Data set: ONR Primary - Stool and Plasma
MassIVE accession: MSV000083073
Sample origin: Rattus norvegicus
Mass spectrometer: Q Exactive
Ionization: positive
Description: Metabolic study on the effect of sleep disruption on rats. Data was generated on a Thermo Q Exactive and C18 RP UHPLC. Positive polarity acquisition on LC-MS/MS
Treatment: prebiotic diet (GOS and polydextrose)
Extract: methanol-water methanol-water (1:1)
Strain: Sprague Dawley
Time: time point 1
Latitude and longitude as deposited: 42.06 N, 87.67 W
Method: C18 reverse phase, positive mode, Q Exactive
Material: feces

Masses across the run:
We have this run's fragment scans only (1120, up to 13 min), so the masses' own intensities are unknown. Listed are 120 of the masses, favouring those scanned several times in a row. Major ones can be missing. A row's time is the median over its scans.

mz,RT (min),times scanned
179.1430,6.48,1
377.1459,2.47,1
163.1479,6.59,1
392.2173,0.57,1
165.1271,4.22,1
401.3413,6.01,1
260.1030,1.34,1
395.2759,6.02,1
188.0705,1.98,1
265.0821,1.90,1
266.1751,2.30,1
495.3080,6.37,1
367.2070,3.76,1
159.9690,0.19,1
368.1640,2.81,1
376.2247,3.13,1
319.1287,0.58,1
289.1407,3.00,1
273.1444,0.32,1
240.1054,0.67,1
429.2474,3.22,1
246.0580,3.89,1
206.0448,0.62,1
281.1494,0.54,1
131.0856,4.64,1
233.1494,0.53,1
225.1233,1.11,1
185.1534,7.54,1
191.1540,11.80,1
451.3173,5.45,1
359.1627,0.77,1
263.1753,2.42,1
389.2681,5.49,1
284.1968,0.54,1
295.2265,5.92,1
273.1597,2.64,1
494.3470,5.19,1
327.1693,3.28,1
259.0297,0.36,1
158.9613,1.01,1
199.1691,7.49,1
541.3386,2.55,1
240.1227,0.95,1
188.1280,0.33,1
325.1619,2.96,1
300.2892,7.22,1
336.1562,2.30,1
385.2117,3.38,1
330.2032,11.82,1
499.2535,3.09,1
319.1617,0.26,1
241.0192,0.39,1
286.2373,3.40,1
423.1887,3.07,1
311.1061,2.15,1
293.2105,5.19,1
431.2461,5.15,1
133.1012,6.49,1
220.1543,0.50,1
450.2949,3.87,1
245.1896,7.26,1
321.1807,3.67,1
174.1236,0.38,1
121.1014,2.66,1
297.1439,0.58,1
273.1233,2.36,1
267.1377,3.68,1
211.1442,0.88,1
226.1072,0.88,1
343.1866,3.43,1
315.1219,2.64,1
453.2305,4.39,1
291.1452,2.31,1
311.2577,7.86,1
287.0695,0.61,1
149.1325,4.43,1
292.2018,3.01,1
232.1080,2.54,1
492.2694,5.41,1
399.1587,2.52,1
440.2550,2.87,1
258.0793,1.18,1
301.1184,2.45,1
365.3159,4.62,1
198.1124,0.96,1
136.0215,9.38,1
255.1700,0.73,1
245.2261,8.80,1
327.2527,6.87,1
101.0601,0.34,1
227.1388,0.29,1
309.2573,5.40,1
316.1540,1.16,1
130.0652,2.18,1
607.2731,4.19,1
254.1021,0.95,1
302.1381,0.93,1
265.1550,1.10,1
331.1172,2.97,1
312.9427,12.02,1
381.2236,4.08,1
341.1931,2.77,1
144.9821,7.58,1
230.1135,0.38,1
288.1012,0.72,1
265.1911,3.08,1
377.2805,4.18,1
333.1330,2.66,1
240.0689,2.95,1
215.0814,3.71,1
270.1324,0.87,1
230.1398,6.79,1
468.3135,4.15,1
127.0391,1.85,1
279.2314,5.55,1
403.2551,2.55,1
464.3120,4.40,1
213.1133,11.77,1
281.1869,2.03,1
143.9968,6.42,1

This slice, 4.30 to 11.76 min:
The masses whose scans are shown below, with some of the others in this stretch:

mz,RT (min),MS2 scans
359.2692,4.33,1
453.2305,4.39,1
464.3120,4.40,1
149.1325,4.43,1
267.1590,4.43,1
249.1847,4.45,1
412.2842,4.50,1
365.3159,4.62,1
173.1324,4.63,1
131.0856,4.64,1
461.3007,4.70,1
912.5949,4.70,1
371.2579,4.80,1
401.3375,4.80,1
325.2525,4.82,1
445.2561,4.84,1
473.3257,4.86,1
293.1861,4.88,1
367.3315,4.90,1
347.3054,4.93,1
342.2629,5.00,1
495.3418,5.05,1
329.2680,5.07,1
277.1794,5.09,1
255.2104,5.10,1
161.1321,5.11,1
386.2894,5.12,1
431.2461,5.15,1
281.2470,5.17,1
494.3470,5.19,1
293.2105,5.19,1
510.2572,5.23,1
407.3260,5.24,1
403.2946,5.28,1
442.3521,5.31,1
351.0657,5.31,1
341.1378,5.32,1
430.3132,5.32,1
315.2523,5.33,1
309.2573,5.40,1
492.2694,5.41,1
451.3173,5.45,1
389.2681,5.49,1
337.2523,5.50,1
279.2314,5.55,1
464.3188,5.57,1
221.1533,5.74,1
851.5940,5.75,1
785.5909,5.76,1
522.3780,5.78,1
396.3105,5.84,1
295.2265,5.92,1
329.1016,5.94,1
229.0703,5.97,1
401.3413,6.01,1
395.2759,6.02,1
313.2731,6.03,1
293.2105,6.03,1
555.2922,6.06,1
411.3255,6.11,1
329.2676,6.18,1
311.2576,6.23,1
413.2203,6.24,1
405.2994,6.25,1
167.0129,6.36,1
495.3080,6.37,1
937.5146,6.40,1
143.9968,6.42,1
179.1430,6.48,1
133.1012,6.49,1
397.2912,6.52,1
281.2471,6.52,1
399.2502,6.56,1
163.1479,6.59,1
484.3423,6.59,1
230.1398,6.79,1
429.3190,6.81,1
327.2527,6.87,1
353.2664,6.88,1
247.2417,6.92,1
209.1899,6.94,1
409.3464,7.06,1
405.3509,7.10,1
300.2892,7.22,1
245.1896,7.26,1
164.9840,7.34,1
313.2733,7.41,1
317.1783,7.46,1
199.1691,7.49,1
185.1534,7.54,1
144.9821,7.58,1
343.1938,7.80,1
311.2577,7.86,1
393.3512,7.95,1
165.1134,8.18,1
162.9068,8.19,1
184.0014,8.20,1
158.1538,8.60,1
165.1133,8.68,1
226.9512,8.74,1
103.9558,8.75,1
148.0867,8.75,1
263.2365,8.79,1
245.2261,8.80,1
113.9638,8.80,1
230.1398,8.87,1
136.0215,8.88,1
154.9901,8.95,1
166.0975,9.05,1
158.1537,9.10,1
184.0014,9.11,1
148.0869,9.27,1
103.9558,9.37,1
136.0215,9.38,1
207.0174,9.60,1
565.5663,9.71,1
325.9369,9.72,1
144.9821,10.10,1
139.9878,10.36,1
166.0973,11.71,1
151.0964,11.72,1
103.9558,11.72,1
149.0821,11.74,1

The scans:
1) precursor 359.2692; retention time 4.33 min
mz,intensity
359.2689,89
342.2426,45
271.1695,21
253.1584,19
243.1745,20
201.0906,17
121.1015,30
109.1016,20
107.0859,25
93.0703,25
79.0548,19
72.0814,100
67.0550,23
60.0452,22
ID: Tentative composition C22H35N2O2+. Confidence 0.76.
Peak assignments:
  359.2689 precursor
  342.2426 C22H32NO2+
  271.1695 C18H23O2+
  243.1745 C17H23O+
  201.0906 C13H13O2+
  121.1015 C9H13+
  109.1016 C8H13+
  107.0859 C8H11+
  93.0703 C7H9+
  79.0548 C6H7+
  72.0814 C4H10N+
  67.0550 C5H7+
  60.0452 C2H6NO+

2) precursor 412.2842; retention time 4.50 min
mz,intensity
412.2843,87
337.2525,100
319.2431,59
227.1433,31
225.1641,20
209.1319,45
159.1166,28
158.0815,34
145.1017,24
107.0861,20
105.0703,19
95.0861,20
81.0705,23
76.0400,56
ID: Composition C26H38NO3+; not identified further. Confidence 0.99. Class: Steroids and steroid derivatives.
Peak assignments:
  412.2843 precursor
  337.2525 C24H33O+
  319.2431 C24H31+
  227.1433 C16H19O+
  225.1641 C17H21+
  159.1166 C12H15+
  158.0815 C7H12NO3+
  145.1017 C11H13+
  107.0861 C8H11+
  105.0703 C8H9+
  95.0861 C7H11+
  81.0705 C6H9+
  76.0400 C2H6NO2+

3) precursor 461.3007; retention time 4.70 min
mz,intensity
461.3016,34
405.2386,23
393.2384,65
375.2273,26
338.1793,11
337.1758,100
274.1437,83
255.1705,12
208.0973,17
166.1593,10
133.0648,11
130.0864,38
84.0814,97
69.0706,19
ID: Ion C26H41N2O5+, likely [M+H]+ of C26H40N2O5; structure open. Confidence 0.89.
Peak assignments:
  461.3016 precursor
  405.2386 C22H33N2O5+
  393.2384 C21H33N2O5+
  375.2273 C21H31N2O4+
  337.1758 C17H25N2O5+
  274.1437 C16H20NO3+
  255.1705 C13H23N2O3+
  208.0973 C11H14NO3+
  166.1593 C11H20N+
  133.0648 C9H9O+
  130.0864 C6H12NO2+
  84.0814 C5H10N+
  69.0706 C5H9+

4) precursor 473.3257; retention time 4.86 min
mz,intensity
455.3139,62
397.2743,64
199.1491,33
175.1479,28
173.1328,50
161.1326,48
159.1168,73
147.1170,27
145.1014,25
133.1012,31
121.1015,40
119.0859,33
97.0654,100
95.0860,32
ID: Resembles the [M+H-H2O]+ spectrum of Asiatic Acid (CC1CCC2(C(=O)O)CCC3(C)C(=CCC4C5(C)CC(O)C(O)C(C)(CO)C5CCC43C)C2C1C, m/z 471.3469); the precursor differs by +O -CH2. Ion formula C29H45O5+. Treat the relationship as a lead only.
Peak assignments:
  199.1491 C15H19+
  175.1479 C13H19+
  173.1328 C13H17+
  161.1326 C12H17+
  159.1168 C12H15+
  147.1170 C11H15+
  145.1014 C11H13+
  133.1012 C10H13+
  121.1015 C9H13+
  119.0859 C9H11+
  97.0654 C6H9O+
  95.0860 C7H11+

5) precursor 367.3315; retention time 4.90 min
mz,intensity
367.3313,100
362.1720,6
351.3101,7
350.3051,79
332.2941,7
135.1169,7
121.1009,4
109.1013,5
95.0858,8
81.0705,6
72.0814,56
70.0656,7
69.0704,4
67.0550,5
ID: Composition C22H43N2O2+; not identified further. Confidence 0.99.
Peak assignments:
  367.3313 precursor
  350.3051 C22H40NO2+
  332.2941 C22H38NO+
  135.1169 C10H15+
  121.1009 C9H13+
  109.1013 C8H13+
  95.0858 C7H11+
  81.0705 C6H9+
  72.0814 C4H10N+
  70.0656 C4H8N+
  69.0704 C5H9+
  67.0550 C5H7+

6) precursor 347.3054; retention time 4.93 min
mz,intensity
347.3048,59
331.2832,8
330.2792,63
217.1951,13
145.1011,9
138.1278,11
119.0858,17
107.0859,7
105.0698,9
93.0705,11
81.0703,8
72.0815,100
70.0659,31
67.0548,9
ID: Composition C22H39N2O+; not identified further. Confidence 1.00.
Peak assignments:
  347.3048 precursor
  330.2792 C22H36NO+
  217.1951 C16H25+
  145.1011 C11H13+
  138.1278 C9H16N+
  119.0858 C9H11+
  107.0859 C8H11+
  105.0698 C8H9+
  93.0705 C7H9+
  81.0703 C6H9+
  72.0815 C4H10N+
  70.0659 C4H8N+
  67.0548 C5H7+

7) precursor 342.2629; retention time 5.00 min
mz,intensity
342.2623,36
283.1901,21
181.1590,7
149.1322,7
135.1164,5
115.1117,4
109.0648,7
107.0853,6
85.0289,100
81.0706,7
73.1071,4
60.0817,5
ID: CAR 12:1, C19H35NO4, [M+H]+; acylcarnitine by its class-specific fragments. Double-bond position and branching are not determined.
Peak assignments:
  342.2623 precursor
  283.1901 C16H27O4+
  181.1590 C12H21O+
  149.1322 C11H17+
  135.1164 C10H15+
  115.1117 C7H15O+
  109.0648 C7H9O+
  107.0853 C8H11+
  85.0289 C4H5O2+
  81.0706 C6H9+
  60.0817 C3H10N+

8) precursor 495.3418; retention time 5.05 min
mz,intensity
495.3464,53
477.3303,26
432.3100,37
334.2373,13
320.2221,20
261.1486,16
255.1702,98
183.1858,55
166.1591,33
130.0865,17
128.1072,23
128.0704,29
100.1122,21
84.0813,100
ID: Composition C27H47N2O6+; not identified further. Confidence 0.93. Class: Carboxylic acids and derivatives.
Peak assignments:
  495.3464 precursor
  432.3100 C26H42NO4+
  334.2373 C20H32NO3+
  320.2221 C19H30NO3+
  261.1486 C16H21O3+
  255.1702 C13H23N2O3+
  183.1858 C11H23N2+
  166.1591 C11H20N+
  130.0865 C6H12NO2+
  128.1072 C7H14NO+
  128.0704 C6H10NO2+
  100.1122 C6H14N+
  84.0813 C5H10N+

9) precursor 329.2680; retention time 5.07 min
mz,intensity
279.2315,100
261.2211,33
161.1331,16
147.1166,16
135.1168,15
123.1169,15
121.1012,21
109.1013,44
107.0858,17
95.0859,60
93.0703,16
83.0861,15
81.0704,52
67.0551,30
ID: Ion C19H37O4+, likely [M+H]+ of C19H36O4; structure open. Confidence 0.85.
Peak assignments:
  279.2315 C18H31O2+
  261.2211 C18H29O+
  161.1331 C12H17+
  147.1166 C11H15+
  135.1168 C10H15+
  123.1169 C9H15+
  121.1012 C9H13+
  109.1013 C8H13+
  107.0858 C8H11+
  95.0859 C7H11+
  93.0703 C7H9+
  83.0861 C6H11+
  81.0704 C6H9+
  67.0551 C5H7+

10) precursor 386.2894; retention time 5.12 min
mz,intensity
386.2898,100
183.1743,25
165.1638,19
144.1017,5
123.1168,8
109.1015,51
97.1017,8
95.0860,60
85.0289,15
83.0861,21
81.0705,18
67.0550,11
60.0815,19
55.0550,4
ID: Composition C21H40NO5+; not identified further. Confidence 1.00. Class: Fatty Acyls.
Peak assignments:
  386.2898 precursor
  183.1743 C12H23O+
  165.1638 C12H21+
  144.1017 C7H14NO2+
  123.1168 C9H15+
  109.1015 C8H13+
  97.1017 C7H13+
  95.0860 C7H11+
  85.0289 C4H5O2+
  83.0861 C6H11+
  81.0705 C6H9+
  67.0550 C5H7+
  60.0815 C3H10N+
  55.0550 C4H7+

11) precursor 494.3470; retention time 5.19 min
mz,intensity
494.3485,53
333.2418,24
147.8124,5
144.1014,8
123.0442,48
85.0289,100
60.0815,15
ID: CAR 21:4;O2, C28H47NO6, [M+H]+; acylcarnitine by its class-specific fragments. Only the carbons, unsaturation and extra oxygens of the chain are known.
Peak assignments:
  494.3485 precursor
  333.2418 C21H33O3+
  144.1014 C7H14NO2+
  123.0442 C7H7O2+
  85.0289 C4H5O2+
  60.0815 C3H10N+

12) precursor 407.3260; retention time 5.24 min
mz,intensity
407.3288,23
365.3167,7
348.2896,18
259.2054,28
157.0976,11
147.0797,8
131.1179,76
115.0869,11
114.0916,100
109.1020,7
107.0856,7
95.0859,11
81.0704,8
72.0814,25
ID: Ion C24H43N2O3+, likely [M+H]+ of C24H42N2O3; structure open. Confidence 0.71.
Peak assignments:
  407.3288 precursor
  365.3167 C22H41N2O2+
  348.2896 C22H38NO2+
  259.2054 C18H27O+
  157.0976 C7H13N2O2+
  147.0797 C10H11O+
  131.1179 C6H15N2O+
  115.0869 C5H11N2O+
  114.0916 C6H12NO+
  109.1020 C8H13+
  107.0856 C8H11+
  95.0859 C7H11+
  81.0704 C6H9+
  72.0814 C4H10N+

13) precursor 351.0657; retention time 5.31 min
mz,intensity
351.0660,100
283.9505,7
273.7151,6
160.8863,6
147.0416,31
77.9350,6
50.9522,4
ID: Reads as inorganic or metal-containing ion. Confidence 0.65.

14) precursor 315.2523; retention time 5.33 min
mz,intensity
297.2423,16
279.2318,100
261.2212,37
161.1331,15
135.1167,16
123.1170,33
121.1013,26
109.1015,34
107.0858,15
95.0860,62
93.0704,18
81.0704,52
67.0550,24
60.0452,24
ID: Composition C18H35O4+; not identified further. Confidence 1.00.
Peak assignments:
  297.2423 C18H33O3+
  279.2318 C18H31O2+
  261.2212 C18H29O+
  161.1331 C12H17+
  135.1167 C10H15+
  123.1170 C9H15+
  121.1013 C9H13+
  109.1015 C8H13+
  107.0858 C8H11+
  95.0860 C7H11+
  93.0704 C7H9+
  81.0704 C6H9+
  67.0550 C5H7+

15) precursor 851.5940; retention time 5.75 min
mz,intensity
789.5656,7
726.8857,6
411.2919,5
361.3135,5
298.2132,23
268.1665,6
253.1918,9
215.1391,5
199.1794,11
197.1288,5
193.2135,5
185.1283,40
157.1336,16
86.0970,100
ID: Fragments with one fitting formula: 157.1336 C8H17N2O+, 86.0970 C5H12N+. Commonly read as 86.0970 (leucine or isoleucine immonium), though other structures fit.

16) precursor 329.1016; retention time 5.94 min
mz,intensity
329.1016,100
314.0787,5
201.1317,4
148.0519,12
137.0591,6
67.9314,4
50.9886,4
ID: Tentative composition C18H17O6+. A better scan would help confirm this. Confidence 0.69.
Structure candidates for C18H16O6 [M+H]+, most likely first:
  COc1ccc(CC2COc3c(ccc4c3OCO4)C2=O)cc1O 0.07
  COc1cc(CC2COc3c(ccc4c3OCO4)C2=O)ccc1O 0.03
  COc1ccc(CCc2cc(=O)c3ccc(O)c(O)c3o2)cc1O 0.03
  other 0.87
Peak assignments:
  329.1016 precursor
  314.0787 C17H14O6+•
  148.0519 C9H8O2+•
  137.0591 C8H9O2+

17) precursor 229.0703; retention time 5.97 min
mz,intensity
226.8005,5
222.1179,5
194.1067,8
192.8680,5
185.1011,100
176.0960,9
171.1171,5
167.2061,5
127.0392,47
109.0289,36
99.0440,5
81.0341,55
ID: Tentative composition C10H13O6+. Confidence 0.58.
Structure candidates for C10H12O6 [M+H]+, most likely first:
  [(2S,6R)-6-acetyloxy-5-oxo-2H-pyran-2-yl]methyl acetate, CC(=O)OCC1C=CC(=O)C(OC(C)=O)O1 0.08
  (5-acetyloxy-2,4-dioxocyclohexyl) acetate, CC(=O)OC1CC(OC(C)=O)C(=O)CC1=O 0.04
  (4-acetyloxy-5-oxo-2H-pyran-2-yl)methyl acetate, CC(=O)OCC1C=C(OC(C)=O)C(=O)CO1 0.04
  other 0.84
Peak assignments:
  127.0392 C6H7O3+
  109.0289 C6H5O2+
  99.0440 C5H7O2+
  81.0341 C5H5O+

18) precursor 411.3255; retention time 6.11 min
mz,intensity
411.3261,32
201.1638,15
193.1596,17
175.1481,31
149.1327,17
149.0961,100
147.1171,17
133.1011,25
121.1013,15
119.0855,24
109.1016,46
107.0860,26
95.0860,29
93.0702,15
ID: Fragments with one fitting formula: 149.1327 C11H17+, 147.1171 C11H15+, 133.1011 C10H13+, 121.1013 C9H13+, 119.0855 C9H11+, 109.1016 C8H13+, 107.0860 C8H11+, 95.0860 C7H11+, 93.0702 C7H9+.

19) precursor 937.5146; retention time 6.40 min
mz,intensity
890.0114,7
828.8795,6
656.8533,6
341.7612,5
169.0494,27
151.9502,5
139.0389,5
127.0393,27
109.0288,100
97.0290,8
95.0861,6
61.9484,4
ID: Ion C49H77O17+, likely [M+H]+ of C49H76O17; structure open. Confidence 0.84.
Peak assignments:
  169.0494 C8H9O4+
  139.0389 C7H7O3+
  127.0393 C6H7O3+
  109.0288 C6H5O2+
  97.0290 C5H5O2+
  95.0861 C7H11+

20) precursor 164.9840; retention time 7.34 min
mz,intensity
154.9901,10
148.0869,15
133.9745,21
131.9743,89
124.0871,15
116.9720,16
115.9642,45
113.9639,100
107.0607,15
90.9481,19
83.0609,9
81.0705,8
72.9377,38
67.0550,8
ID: Probably not a sample metabolite as such: iron adduct ion, FeC3H9O4+. Confidence 0.97.

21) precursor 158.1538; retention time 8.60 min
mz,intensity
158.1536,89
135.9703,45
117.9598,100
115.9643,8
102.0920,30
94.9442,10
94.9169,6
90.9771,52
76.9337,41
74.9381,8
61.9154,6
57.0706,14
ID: Ion C9H20NO+, likely [M+H]+ of C9H19NO; structure open. Much of the strong signal is not assigned to this ion.

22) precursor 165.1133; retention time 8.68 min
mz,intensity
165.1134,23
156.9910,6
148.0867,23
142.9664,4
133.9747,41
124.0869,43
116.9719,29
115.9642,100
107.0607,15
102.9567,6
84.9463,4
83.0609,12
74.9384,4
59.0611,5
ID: Composition C8H13N4+; not identified further. A better scan would help confirm this. Much of the strong signal is not assigned to this ion.

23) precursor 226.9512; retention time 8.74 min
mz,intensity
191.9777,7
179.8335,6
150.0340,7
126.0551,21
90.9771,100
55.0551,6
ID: Reads as salt cluster ion. Confidence 0.65.

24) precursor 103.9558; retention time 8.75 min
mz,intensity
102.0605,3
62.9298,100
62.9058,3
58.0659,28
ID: Reads as inorganic or metal-containing ion. A better scan would help confirm this. Confidence 0.75.

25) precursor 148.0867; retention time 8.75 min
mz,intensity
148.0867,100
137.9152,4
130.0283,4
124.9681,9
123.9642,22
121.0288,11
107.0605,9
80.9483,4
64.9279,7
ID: Tentative composition C8H10N3+.

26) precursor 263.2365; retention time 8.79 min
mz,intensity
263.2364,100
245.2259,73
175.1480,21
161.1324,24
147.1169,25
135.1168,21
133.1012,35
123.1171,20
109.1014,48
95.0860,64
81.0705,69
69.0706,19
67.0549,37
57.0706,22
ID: Composition C18H31O+; not identified further. Confidence 1.00. Class: Fatty Acyls.
Peak assignments:
  263.2364 precursor
  245.2259 C18H29+
  175.1480 C13H19+
  161.1324 C12H17+
  147.1169 C11H15+
  135.1168 C10H15+
  133.1012 C10H13+
  123.1171 C9H15+
  109.1014 C8H13+
  95.0860 C7H11+
  81.0705 C6H9+
  69.0706 C5H9+
  67.0549 C5H7+
  57.0706 C4H9+

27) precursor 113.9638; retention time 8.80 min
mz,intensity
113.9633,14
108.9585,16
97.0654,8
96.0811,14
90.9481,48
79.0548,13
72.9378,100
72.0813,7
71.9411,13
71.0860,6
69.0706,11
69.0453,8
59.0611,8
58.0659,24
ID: Probably not a sample metabolite as such: iron adduct ion, FeC2H4NO+. Confidence 0.97.

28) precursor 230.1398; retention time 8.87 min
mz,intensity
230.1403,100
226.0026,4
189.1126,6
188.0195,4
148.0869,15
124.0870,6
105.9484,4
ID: Composition C12H16N5+; not identified further. A better scan would help confirm this. Confidence 0.97.
Peak assignments:
  230.1403 precursor
  148.0869 C8H10N3+
  124.0870 C6H10N3+

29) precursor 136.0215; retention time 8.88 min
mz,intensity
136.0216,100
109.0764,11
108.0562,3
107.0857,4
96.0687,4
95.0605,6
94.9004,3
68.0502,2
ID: Tentative composition C7H6NS+.

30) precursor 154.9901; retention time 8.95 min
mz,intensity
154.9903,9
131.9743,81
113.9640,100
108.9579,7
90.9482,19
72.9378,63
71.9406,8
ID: Reads as inorganic or metal-containing ion. Confidence 0.80.

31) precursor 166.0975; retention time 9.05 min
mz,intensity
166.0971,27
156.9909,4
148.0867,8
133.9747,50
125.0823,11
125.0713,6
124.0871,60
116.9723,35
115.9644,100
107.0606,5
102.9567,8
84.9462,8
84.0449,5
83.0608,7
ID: Composition C8H12N3O+; not identified further. A better scan would help confirm this. Much of the strong signal is not assigned to this ion.

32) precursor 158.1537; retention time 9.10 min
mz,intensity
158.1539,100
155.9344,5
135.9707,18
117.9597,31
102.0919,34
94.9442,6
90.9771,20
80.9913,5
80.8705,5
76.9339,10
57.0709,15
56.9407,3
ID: Ion C9H20NO+, likely [M+H]+ of C9H19NO; structure open.

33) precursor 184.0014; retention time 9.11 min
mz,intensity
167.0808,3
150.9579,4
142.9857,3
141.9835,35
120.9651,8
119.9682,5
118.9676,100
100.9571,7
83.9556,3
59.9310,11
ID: Reads as inorganic or metal-containing ion. Confidence 0.80.

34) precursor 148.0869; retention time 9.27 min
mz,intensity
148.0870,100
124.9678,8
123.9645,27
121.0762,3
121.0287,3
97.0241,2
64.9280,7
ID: Tentative composition C8H10N3+. A better scan would help confirm this.

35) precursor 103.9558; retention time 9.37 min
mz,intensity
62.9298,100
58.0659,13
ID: Reads as inorganic or metal-containing ion. A better scan would help confirm this. Confidence 0.75.

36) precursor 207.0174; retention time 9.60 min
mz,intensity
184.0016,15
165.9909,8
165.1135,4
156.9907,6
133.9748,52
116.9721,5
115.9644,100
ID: Reads as inorganic or metal-containing ion. A better scan would help confirm this. Confidence 0.78.

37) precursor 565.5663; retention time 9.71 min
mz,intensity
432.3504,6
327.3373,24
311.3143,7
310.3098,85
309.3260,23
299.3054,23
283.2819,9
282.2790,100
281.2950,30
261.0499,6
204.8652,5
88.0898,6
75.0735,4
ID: [M+H]+ of C36H72N2O2; probably N-[2-(hexadecanoylamino)ethyl]octadecanamide, CCCCCCCCCCCCCCCCCC(=O)NCCNC(=O)CCCCCCCCCCCCCCC or a near isomer. Confidence 0.73. Class: Fatty Acyls.
Peak assignments:
  327.3373 C20H43N2O+
  310.3098 C20H40NO+
  309.3260 C20H41N2+
  299.3054 C18H39N2O+
  282.2790 C18H36NO+
  281.2950 C18H37N2+

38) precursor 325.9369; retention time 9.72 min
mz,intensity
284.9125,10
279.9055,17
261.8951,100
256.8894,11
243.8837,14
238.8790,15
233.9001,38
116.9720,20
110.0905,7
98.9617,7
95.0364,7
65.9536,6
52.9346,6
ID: Reads as inorganic or metal-containing ion. Confidence 0.80.

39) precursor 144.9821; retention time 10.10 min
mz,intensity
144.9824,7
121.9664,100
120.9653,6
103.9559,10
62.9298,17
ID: Reads as inorganic or metal-containing ion. Confidence 0.80.

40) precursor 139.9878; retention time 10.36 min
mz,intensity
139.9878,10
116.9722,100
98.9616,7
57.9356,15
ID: Reads as inorganic or metal-containing ion. Confidence 0.80.

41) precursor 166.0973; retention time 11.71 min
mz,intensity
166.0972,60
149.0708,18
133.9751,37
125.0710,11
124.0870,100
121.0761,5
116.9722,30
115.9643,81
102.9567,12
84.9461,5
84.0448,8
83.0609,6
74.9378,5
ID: Composition C8H12N3O+; not identified further. A better scan would help confirm this.

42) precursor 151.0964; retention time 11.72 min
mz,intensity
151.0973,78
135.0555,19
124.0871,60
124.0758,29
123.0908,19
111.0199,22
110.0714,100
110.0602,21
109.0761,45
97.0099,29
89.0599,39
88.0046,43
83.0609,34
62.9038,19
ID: Fragments with one fitting formula: 124.0871 C6H10N3+, 110.0714 C5H8N3+, 109.0761 C6H9N2+, 89.0599 C4H9O2+, 83.0609 C4H7N2+. Commonly read as 110.0714 (histidine immonium), 89.0599 (polyethylene glycol unit), though other structures fit.

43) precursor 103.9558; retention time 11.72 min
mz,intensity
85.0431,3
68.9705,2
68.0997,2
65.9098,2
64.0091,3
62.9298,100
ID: Reads as inorganic or metal-containing ion. A better scan would help confirm this. Confidence 0.75.

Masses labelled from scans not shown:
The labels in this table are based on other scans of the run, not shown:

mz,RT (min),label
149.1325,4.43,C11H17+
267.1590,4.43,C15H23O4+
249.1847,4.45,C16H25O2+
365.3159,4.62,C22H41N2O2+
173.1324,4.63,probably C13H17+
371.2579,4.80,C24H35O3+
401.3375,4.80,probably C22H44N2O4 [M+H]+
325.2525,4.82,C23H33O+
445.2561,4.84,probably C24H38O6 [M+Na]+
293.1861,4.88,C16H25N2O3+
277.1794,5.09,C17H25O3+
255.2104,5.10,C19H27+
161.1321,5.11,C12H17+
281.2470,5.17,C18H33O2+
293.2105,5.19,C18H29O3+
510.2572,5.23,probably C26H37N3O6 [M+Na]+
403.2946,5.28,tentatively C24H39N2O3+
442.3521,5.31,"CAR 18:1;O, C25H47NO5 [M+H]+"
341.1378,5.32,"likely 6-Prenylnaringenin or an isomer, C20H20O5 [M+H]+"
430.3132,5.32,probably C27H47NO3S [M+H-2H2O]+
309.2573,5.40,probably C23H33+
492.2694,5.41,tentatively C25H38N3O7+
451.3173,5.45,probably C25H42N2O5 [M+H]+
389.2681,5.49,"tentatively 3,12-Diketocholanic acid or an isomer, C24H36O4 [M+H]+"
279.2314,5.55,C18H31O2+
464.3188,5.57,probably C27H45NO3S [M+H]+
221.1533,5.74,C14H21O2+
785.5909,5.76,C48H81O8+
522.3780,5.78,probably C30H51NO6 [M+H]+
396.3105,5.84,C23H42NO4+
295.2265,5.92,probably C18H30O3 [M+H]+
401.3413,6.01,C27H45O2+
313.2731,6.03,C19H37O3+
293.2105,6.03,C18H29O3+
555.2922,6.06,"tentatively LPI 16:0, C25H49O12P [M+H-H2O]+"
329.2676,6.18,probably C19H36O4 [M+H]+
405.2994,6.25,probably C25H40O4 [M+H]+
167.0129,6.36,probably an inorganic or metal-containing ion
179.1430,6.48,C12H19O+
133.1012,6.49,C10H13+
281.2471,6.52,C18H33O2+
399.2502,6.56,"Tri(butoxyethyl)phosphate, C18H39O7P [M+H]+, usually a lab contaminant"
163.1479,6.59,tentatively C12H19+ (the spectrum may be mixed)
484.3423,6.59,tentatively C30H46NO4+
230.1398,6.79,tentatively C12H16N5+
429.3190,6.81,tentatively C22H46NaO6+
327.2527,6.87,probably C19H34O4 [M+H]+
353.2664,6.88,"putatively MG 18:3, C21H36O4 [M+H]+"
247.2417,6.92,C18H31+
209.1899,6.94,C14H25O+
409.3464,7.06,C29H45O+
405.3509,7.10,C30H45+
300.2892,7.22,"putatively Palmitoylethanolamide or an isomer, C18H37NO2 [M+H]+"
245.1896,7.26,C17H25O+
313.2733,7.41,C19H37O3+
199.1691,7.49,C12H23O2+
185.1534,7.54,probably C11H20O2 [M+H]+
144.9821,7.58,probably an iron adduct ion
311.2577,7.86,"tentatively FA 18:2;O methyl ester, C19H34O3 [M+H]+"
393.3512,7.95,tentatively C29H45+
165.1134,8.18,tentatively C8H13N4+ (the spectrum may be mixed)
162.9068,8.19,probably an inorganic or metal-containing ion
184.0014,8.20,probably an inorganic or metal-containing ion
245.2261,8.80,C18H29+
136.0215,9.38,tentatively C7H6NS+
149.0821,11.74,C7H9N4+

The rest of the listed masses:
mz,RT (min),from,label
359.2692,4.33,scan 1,tentatively C22H35N2O2+
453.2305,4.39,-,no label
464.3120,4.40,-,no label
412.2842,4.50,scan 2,C26H38NO3+
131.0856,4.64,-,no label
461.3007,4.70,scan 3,probably C26H40N2O5 [M+H]+
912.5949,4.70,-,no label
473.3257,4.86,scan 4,C29H45O5+
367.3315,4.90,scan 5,C22H43N2O2+
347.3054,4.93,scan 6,C22H39N2O+
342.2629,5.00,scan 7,"CAR 12:1, C19H35NO4 [M+H]+"
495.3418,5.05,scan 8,C27H47N2O6+
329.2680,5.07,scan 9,probably C19H36O4 [M+H]+
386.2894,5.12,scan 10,C21H40NO5+
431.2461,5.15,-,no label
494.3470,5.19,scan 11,"CAR 21:4;O2, C28H47NO6 [M+H]+"
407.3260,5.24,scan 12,probably C24H42N2O3 [M+H]+
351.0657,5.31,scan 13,probably an inorganic or metal-containing ion
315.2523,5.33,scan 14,C18H35O4+
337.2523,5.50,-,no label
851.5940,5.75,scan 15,no label
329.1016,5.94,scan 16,tentatively C18H17O6+
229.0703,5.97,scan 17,tentatively C10H13O6+
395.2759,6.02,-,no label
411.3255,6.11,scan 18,no label
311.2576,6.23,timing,probably [M+H-H2O]+ of the molecule that gives 329.2676 (C19H36O4)
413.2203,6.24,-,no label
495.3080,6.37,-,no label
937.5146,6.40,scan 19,probably C49H76O17 [M+H]+
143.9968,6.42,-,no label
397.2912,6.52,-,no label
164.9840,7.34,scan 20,probably an iron adduct ion
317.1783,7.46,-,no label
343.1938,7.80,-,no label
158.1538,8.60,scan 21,probably C9H19NO [M+H]+ (the spectrum may be mixed)
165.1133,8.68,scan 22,probably C8H13N4+ (the spectrum may be mixed)
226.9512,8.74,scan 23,probably a salt cluster ion
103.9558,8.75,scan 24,probably an inorganic or metal-containing ion
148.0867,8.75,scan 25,tentatively C8H10N3+
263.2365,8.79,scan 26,C18H31O+
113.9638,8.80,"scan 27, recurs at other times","probably an iron adduct ion (perhaps background, or a peak's tail)"
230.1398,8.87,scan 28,probably C12H16N5+
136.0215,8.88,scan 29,tentatively C7H6NS+
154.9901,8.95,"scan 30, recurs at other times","probably an inorganic or metal-containing ion (perhaps background, or a peak's tail)"
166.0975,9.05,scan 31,probably C8H12N3O+ (the spectrum may be mixed)
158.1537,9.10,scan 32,probably C9H19NO [M+H]+
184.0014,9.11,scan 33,probably an inorganic or metal-containing ion
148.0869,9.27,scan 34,tentatively C8H10N3+
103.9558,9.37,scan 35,probably an inorganic or metal-containing ion
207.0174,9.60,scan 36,probably an inorganic or metal-containing ion
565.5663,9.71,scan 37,"likely N-[2-(hexadecanoylamino)ethyl]octadecanamide or an isomer, C36H72N2O2 [M+H]+, usually a lab contaminant"
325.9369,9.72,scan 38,probably an inorganic or metal-containing ion
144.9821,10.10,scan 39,probably an inorganic or metal-containing ion
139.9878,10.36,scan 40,probably an inorganic or metal-containing ion
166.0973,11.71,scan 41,probably C8H12N3O+
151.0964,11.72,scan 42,no label
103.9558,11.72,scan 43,probably an inorganic or metal-containing ion

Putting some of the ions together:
- At 6.18 min, 2 masses probably come from one molecule, C19H36O4: 329.2676 [M+H]+ and 311.2576 [M+H-H2O]+.